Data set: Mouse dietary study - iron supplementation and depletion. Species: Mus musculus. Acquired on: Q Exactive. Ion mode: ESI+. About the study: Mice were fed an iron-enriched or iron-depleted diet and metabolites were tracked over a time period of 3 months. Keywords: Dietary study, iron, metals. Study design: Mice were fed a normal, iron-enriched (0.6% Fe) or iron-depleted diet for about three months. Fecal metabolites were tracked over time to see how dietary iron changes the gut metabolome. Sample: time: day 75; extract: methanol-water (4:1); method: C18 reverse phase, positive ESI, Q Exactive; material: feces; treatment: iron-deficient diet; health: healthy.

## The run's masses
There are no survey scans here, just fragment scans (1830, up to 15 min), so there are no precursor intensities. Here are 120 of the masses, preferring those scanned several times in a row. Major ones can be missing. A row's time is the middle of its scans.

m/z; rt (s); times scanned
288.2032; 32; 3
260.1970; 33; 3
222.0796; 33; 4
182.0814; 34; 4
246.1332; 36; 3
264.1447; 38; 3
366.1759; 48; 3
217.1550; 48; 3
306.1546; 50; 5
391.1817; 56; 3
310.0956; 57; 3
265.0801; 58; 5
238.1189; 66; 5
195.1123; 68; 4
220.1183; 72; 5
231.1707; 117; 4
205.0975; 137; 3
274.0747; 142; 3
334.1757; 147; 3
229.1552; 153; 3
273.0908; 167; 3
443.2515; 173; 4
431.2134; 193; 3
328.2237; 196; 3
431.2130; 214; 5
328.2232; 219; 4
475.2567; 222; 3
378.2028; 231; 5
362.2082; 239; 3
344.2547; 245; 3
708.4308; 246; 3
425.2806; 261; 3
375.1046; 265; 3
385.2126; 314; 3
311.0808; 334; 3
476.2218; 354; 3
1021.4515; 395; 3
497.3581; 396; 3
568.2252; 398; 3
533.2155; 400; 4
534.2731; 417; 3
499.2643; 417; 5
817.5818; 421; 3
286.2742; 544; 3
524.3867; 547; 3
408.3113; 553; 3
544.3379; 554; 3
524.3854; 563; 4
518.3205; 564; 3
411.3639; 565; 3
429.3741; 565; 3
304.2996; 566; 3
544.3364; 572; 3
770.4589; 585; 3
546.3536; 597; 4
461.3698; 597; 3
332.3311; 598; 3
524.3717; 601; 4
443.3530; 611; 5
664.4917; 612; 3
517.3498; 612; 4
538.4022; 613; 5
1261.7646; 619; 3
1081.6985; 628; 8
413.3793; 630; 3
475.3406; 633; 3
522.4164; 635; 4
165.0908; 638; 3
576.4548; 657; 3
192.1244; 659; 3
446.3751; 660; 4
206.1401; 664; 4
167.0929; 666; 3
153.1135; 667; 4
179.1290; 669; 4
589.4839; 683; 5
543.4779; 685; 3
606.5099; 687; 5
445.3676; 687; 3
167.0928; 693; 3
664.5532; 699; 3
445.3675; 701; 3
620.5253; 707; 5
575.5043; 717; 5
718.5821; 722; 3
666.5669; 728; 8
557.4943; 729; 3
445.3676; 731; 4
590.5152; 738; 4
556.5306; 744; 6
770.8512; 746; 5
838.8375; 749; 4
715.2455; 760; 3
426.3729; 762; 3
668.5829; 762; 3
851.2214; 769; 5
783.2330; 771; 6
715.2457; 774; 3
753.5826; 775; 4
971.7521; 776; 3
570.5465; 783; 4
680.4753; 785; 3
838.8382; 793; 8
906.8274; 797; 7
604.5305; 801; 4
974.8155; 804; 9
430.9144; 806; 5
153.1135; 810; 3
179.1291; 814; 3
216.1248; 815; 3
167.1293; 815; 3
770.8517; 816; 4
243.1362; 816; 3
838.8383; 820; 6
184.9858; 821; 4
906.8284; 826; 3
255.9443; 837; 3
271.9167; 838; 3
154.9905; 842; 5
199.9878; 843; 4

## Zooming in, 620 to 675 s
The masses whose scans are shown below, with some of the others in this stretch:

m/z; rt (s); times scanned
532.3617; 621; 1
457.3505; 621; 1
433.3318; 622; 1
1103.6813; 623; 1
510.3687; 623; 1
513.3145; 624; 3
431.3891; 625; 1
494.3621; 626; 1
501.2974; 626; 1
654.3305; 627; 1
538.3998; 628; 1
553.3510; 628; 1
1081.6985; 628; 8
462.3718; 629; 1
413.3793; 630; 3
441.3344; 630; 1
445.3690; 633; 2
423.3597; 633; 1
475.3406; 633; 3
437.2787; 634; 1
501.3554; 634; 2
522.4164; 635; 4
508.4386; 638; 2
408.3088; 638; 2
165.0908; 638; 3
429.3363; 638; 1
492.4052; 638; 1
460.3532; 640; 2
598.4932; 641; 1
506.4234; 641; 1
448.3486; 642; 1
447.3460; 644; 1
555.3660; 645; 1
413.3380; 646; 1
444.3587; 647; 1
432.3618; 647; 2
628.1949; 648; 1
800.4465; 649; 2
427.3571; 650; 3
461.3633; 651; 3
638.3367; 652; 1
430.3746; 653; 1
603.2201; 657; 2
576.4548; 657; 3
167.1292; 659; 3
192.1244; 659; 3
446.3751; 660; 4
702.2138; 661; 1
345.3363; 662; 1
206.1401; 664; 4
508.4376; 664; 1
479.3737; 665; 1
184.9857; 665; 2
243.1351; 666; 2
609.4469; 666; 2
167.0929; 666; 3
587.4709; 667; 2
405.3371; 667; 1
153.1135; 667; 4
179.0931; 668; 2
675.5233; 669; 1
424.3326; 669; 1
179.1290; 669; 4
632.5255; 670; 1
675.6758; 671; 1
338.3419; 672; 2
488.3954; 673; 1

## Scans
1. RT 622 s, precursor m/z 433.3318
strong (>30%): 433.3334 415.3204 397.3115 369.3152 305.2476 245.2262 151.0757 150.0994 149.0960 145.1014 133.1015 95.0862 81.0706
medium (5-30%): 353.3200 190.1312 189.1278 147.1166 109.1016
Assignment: Fragment formulas: 397.3115 C27H41O2+, 151.0757 C9H11O2+, 95.0862 C7H11+. The ion is C27H45O4+. Confidence 0.93.

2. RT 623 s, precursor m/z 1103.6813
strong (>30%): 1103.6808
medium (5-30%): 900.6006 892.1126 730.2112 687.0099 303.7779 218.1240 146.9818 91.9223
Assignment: The ion is C54H100N2NaO19+. This ion alone may not settle the call.

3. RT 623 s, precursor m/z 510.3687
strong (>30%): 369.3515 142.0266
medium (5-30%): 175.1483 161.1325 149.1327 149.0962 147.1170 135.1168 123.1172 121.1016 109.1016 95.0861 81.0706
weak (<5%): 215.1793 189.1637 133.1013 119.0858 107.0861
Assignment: Peaks explained: 369.3515 C27H45+, 161.1325 C12H17+, 147.1170 C11H15+, 142.0266 C2H9NO4P+, 135.1168 C10H15+, 95.0861 C7H11+. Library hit: CC(C)CCCC(C)C1CCC2C3CC=C4CC(OP(=O)(O)OCCN)CCC4(C)C3CCC12C; C29H52NO4P; [M+H]+.

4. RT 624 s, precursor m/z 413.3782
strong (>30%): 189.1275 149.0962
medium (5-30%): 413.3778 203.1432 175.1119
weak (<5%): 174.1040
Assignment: Assigned product ions: 189.1275 C13H17O+, 175.1119 C12H15O+, 149.0962 C10H13O+. The ion is C29H49O+. Confidence 1.00. Likely class: Prenol lipids.

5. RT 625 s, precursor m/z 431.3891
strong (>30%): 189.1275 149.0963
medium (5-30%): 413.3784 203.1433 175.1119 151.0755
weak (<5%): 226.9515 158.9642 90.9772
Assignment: Fragment formulas: 413.3784 C29H49O+, 189.1275 C13H17O+, 151.0755 C9H11O2+, 149.0963 C10H13O+. The ion is C29H51O2+. Confidence 1.00. Likely class: Prenol lipids.

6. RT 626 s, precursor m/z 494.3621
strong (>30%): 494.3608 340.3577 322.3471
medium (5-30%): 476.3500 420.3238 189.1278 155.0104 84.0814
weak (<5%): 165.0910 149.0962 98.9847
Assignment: Fragment formulas: 340.3577 C22H46NO+, 322.3471 C22H44N+, 84.0814 C5H10N+. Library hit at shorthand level: LPE O-20:1 | C25H52NO6P | [M+H]+. Double-bond position and branching are not determined. Compound class: ether lysophosphatidylethanolamine.

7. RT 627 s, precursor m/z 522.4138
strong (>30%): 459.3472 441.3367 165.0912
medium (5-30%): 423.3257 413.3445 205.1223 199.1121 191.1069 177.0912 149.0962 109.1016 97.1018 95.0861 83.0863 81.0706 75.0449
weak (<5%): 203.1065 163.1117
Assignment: Assigned ions: 459.3472 C29H47O4+, 165.0912 C10H13O2+. C31H56NO5+; most likely C31H52O5 as [M+NH4]+. No structure assigned. Confidence 0.91. Likely class: Prenol lipids.

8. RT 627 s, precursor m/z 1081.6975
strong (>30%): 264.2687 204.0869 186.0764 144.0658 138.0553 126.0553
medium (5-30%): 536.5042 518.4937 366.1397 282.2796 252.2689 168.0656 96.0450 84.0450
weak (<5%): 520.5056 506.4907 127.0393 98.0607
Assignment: Peaks explained: 264.2687 C18H34N+, 204.0869 C8H14NO5+, 186.0764 C8H12NO4+, 144.0658 C6H10NO3+, 138.0553 C7H8NO2+, 126.0553 C6H8NO2+. The ion is C54H101N2O19+. Confidence 0.96. Likely class: Sphingolipids.

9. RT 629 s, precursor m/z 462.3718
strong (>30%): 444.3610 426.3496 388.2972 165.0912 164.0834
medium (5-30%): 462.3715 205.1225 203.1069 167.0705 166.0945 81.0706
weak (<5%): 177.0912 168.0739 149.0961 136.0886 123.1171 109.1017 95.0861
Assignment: Fragments: 444.3610 C25H51NO3P+, 388.2972 C21H43NO3P+, 81.0706 C6H9+. Formula only (level 4): ion C25H53NO4P+; adduct uncertain.

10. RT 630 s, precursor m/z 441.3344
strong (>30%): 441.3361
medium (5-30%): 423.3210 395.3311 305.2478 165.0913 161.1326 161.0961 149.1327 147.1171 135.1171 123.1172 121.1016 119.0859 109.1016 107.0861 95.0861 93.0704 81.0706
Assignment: Assigned product ions: 149.1327 C11H17+, 135.1171 C10H15+, 121.1016 C9H13+, 109.1016 C8H13+, 95.0861 C7H11+, 81.0706 C6H9+. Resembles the [M+H-2H2O]+ spectrum of Obeticholic acid (CCC1C(O)C2C3CCC(C(C)CCC(=O)O)C3(C)CCC2C2(C)CCC(O)CC12, m/z 385.3101); the precursor differs by +C3H4O. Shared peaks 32, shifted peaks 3. That gives C29H45O3+. Treat the relationship as a lead only.

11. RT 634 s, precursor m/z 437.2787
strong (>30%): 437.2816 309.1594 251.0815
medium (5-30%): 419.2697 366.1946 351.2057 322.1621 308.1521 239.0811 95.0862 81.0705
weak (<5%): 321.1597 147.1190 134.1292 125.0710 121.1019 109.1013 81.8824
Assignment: C27H37N2O3+; most likely C27H36N2O3 as [M+H]+. No structure assigned. Confidence 0.84. Likely class: Anthracenes.

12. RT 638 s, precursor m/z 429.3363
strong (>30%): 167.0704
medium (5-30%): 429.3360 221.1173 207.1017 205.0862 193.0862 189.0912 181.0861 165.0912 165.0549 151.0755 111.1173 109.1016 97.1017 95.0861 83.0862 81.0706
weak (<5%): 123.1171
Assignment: Assigned ions: 167.0704 C9H11O3+, 83.0862 C6H11+. The ion is C28H45O3+. Confidence 0.99. Likely class: Prenol lipids.

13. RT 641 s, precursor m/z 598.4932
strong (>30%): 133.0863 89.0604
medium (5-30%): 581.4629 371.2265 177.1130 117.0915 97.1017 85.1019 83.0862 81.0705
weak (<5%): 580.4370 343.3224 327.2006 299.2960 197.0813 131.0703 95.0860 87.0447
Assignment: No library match. No formula scored well. By mass alone: 133.0863 C6H13O3+, 117.0915 C6H13O2+, 97.1017 C7H13+, 89.0604 C4H9O2+, 85.1019 C6H13+. Commonly read as 133.0863 (polyethylene glycol unit), 89.0604 (polyethylene glycol unit), though other structures fit.

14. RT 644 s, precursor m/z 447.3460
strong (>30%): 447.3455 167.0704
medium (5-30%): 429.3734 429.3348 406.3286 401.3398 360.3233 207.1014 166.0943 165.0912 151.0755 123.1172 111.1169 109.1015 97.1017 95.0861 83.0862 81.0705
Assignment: Fragment formulas: 167.0704 C9H11O3+, 165.0912 C10H13O2+, 151.0755 C9H11O2+. Tentative composition C28H47O4+. Confidence 0.53.

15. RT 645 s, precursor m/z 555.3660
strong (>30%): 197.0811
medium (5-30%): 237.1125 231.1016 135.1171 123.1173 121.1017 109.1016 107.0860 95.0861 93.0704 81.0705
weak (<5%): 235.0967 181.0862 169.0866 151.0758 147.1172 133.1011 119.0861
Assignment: Assigned ions: 197.0811 C10H13O4+, 95.0861 C7H11+. The ion is C34H51O6+. Confidence 0.94.

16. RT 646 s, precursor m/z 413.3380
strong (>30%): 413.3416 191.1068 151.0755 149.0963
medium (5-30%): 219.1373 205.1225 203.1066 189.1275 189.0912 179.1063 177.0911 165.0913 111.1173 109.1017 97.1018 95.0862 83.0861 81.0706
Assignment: Peaks explained: 205.1225 C13H17O2+, 191.1068 C12H15O2+, 177.0911 C11H13O2+, 165.0913 C10H13O2+, 151.0755 C9H11O2+, 149.0963 C10H13O+. Formula only (level 4): C23H44N2O4, [M+H]+.

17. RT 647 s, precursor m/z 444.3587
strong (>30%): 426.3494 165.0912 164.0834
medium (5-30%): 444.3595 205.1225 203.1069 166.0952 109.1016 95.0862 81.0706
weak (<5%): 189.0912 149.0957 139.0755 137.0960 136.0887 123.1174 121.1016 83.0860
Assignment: Assigned product ions: 426.3494 C27H44N3O+, 205.1225 C13H17O2+, 165.0912 C10H13O2+. C27H46N3O2+ fits the precursor's mass; [M+H]+ of C27H45N3O2. Structure not assigned.

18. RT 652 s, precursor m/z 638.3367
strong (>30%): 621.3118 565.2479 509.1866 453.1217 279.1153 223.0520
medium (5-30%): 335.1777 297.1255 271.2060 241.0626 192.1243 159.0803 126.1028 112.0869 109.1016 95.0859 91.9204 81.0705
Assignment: Fragments: 621.3118 C33H51O7P2+, 509.1866 C25H35O7P2+, 279.1153 C15H20O3P+, 223.0520 C11H12O3P+. The ion is C33H54NO7P2+. Confidence 0.90.

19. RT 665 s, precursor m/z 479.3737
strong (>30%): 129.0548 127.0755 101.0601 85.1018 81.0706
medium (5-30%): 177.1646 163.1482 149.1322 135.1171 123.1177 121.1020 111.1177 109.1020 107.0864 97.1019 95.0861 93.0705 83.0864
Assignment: Fragment formulas: 129.0548 C6H9O3+, 127.0755 C7H11O2+. Tentative composition C29H51O5+. Confidence 0.77.

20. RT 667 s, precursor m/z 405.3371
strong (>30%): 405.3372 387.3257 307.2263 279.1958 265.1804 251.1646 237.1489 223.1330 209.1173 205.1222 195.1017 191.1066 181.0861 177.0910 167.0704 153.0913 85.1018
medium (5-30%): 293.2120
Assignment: Assigned ions: 209.1173 C12H17O3+, 195.1017 C11H15O3+, 181.0861 C10H13O3+, 85.1018 C6H13+. Tentative composition C26H45O3+. Confidence 0.65.

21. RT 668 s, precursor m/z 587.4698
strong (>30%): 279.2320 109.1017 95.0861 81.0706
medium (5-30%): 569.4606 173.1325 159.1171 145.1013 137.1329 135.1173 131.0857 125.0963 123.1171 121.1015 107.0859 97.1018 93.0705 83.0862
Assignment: Tentative composition C37H63O5+. This ion alone may not settle the call. Confidence 0.63.

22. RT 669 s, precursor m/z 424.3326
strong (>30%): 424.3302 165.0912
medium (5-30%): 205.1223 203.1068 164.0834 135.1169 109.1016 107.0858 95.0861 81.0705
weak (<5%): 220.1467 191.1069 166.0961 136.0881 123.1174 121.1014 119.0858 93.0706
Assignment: Assigned ions: 205.1223 C13H17O2+, 203.1068 C13H15O2+, 165.0912 C10H13O2+. Formula only (level 4): ion C29H44O2+; adduct uncertain.

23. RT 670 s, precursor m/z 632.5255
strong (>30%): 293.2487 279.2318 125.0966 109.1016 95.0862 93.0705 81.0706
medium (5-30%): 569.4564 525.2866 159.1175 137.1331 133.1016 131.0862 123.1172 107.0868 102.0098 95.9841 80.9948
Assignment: Assigned product ions: 293.2487 C19H33O2+, 279.2318 C18H31O2+, 125.0966 C8H13O+, 109.1016 C8H13+, 95.0862 C7H11+, 81.0706 C6H9+. Tentative composition C39H70NO5+. Confidence 0.77.

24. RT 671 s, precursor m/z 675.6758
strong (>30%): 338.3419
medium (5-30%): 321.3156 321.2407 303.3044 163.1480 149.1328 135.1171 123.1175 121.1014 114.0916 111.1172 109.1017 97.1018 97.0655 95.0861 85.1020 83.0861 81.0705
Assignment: Assigned product ions: 338.3419 C22H44NO+, 321.3156 C22H41O+, 83.0861 C6H11+. The ion is C44H87N2O2+. Confidence 0.99. Likely class: Fatty Acyls.

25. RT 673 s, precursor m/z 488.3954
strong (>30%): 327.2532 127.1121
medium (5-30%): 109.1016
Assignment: Assigned ions: 327.2532 C19H35O4+, 127.1121 C8H15O+, 109.1016 C8H13+. Tentative composition C27H54NO6+.

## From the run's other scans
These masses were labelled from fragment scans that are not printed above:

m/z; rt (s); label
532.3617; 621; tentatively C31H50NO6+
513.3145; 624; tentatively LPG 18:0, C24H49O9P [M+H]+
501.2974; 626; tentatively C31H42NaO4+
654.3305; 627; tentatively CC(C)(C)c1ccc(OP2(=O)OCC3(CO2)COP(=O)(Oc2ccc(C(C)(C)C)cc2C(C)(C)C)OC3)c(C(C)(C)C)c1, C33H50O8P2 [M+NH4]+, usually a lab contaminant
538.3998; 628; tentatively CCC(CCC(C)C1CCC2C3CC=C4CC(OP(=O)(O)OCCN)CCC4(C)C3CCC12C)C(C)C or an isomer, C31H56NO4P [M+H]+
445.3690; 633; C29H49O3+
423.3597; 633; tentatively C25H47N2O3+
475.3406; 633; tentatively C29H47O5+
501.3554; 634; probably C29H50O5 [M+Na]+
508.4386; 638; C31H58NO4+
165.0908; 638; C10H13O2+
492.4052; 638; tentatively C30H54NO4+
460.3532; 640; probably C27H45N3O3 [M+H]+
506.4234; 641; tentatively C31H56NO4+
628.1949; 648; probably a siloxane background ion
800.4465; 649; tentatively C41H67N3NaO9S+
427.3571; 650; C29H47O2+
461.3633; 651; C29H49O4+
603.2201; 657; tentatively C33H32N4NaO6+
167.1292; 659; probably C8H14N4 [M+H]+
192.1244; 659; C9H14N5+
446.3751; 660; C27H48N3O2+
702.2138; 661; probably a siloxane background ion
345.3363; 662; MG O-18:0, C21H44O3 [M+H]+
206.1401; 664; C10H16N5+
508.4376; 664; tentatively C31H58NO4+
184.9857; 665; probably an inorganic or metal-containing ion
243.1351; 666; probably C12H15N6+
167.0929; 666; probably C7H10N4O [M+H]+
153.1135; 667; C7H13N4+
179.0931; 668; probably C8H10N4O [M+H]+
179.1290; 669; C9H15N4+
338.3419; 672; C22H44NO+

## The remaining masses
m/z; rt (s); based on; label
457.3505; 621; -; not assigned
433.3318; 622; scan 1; C27H45O4+
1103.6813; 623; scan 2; probably C54H100N2NaO19+
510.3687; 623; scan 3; putatively CC(C)CCCC(C)C1CCC2C3CC=C4CC(OP(=O)(O)OCCN)CCC4(C)C3CCC12C, C29H52NO4P [M+H]+
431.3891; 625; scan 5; C29H51O2+
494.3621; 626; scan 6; putatively LPE O-20:1, C25H52NO6P [M+H]+
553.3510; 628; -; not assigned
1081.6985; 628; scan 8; C54H101N2O19+
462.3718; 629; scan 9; C25H53NO4P+
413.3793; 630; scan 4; C29H49O+
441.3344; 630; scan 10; C29H45O3+
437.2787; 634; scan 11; probably C27H36N2O3 [M+H]+
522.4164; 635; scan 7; probably C31H52O5 [M+NH4]+
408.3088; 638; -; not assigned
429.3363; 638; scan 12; C28H45O3+
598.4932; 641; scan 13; not assigned
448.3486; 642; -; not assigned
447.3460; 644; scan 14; tentatively C28H47O4+
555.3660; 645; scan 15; C34H51O6+
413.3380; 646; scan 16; probably C23H44N2O4 [M+H]+
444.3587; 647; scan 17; probably C27H45N3O2 [M+H]+
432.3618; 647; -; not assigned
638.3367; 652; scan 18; C33H54NO7P2+
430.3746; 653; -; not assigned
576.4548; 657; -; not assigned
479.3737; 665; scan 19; tentatively C29H51O5+
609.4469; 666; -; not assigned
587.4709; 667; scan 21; tentatively C37H63O5+
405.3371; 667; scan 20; tentatively C26H45O3+
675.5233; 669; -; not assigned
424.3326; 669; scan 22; C29H44O2+
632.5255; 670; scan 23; tentatively C39H70NO5+
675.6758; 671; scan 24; C44H87N2O2+
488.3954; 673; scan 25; tentatively C27H54NO6+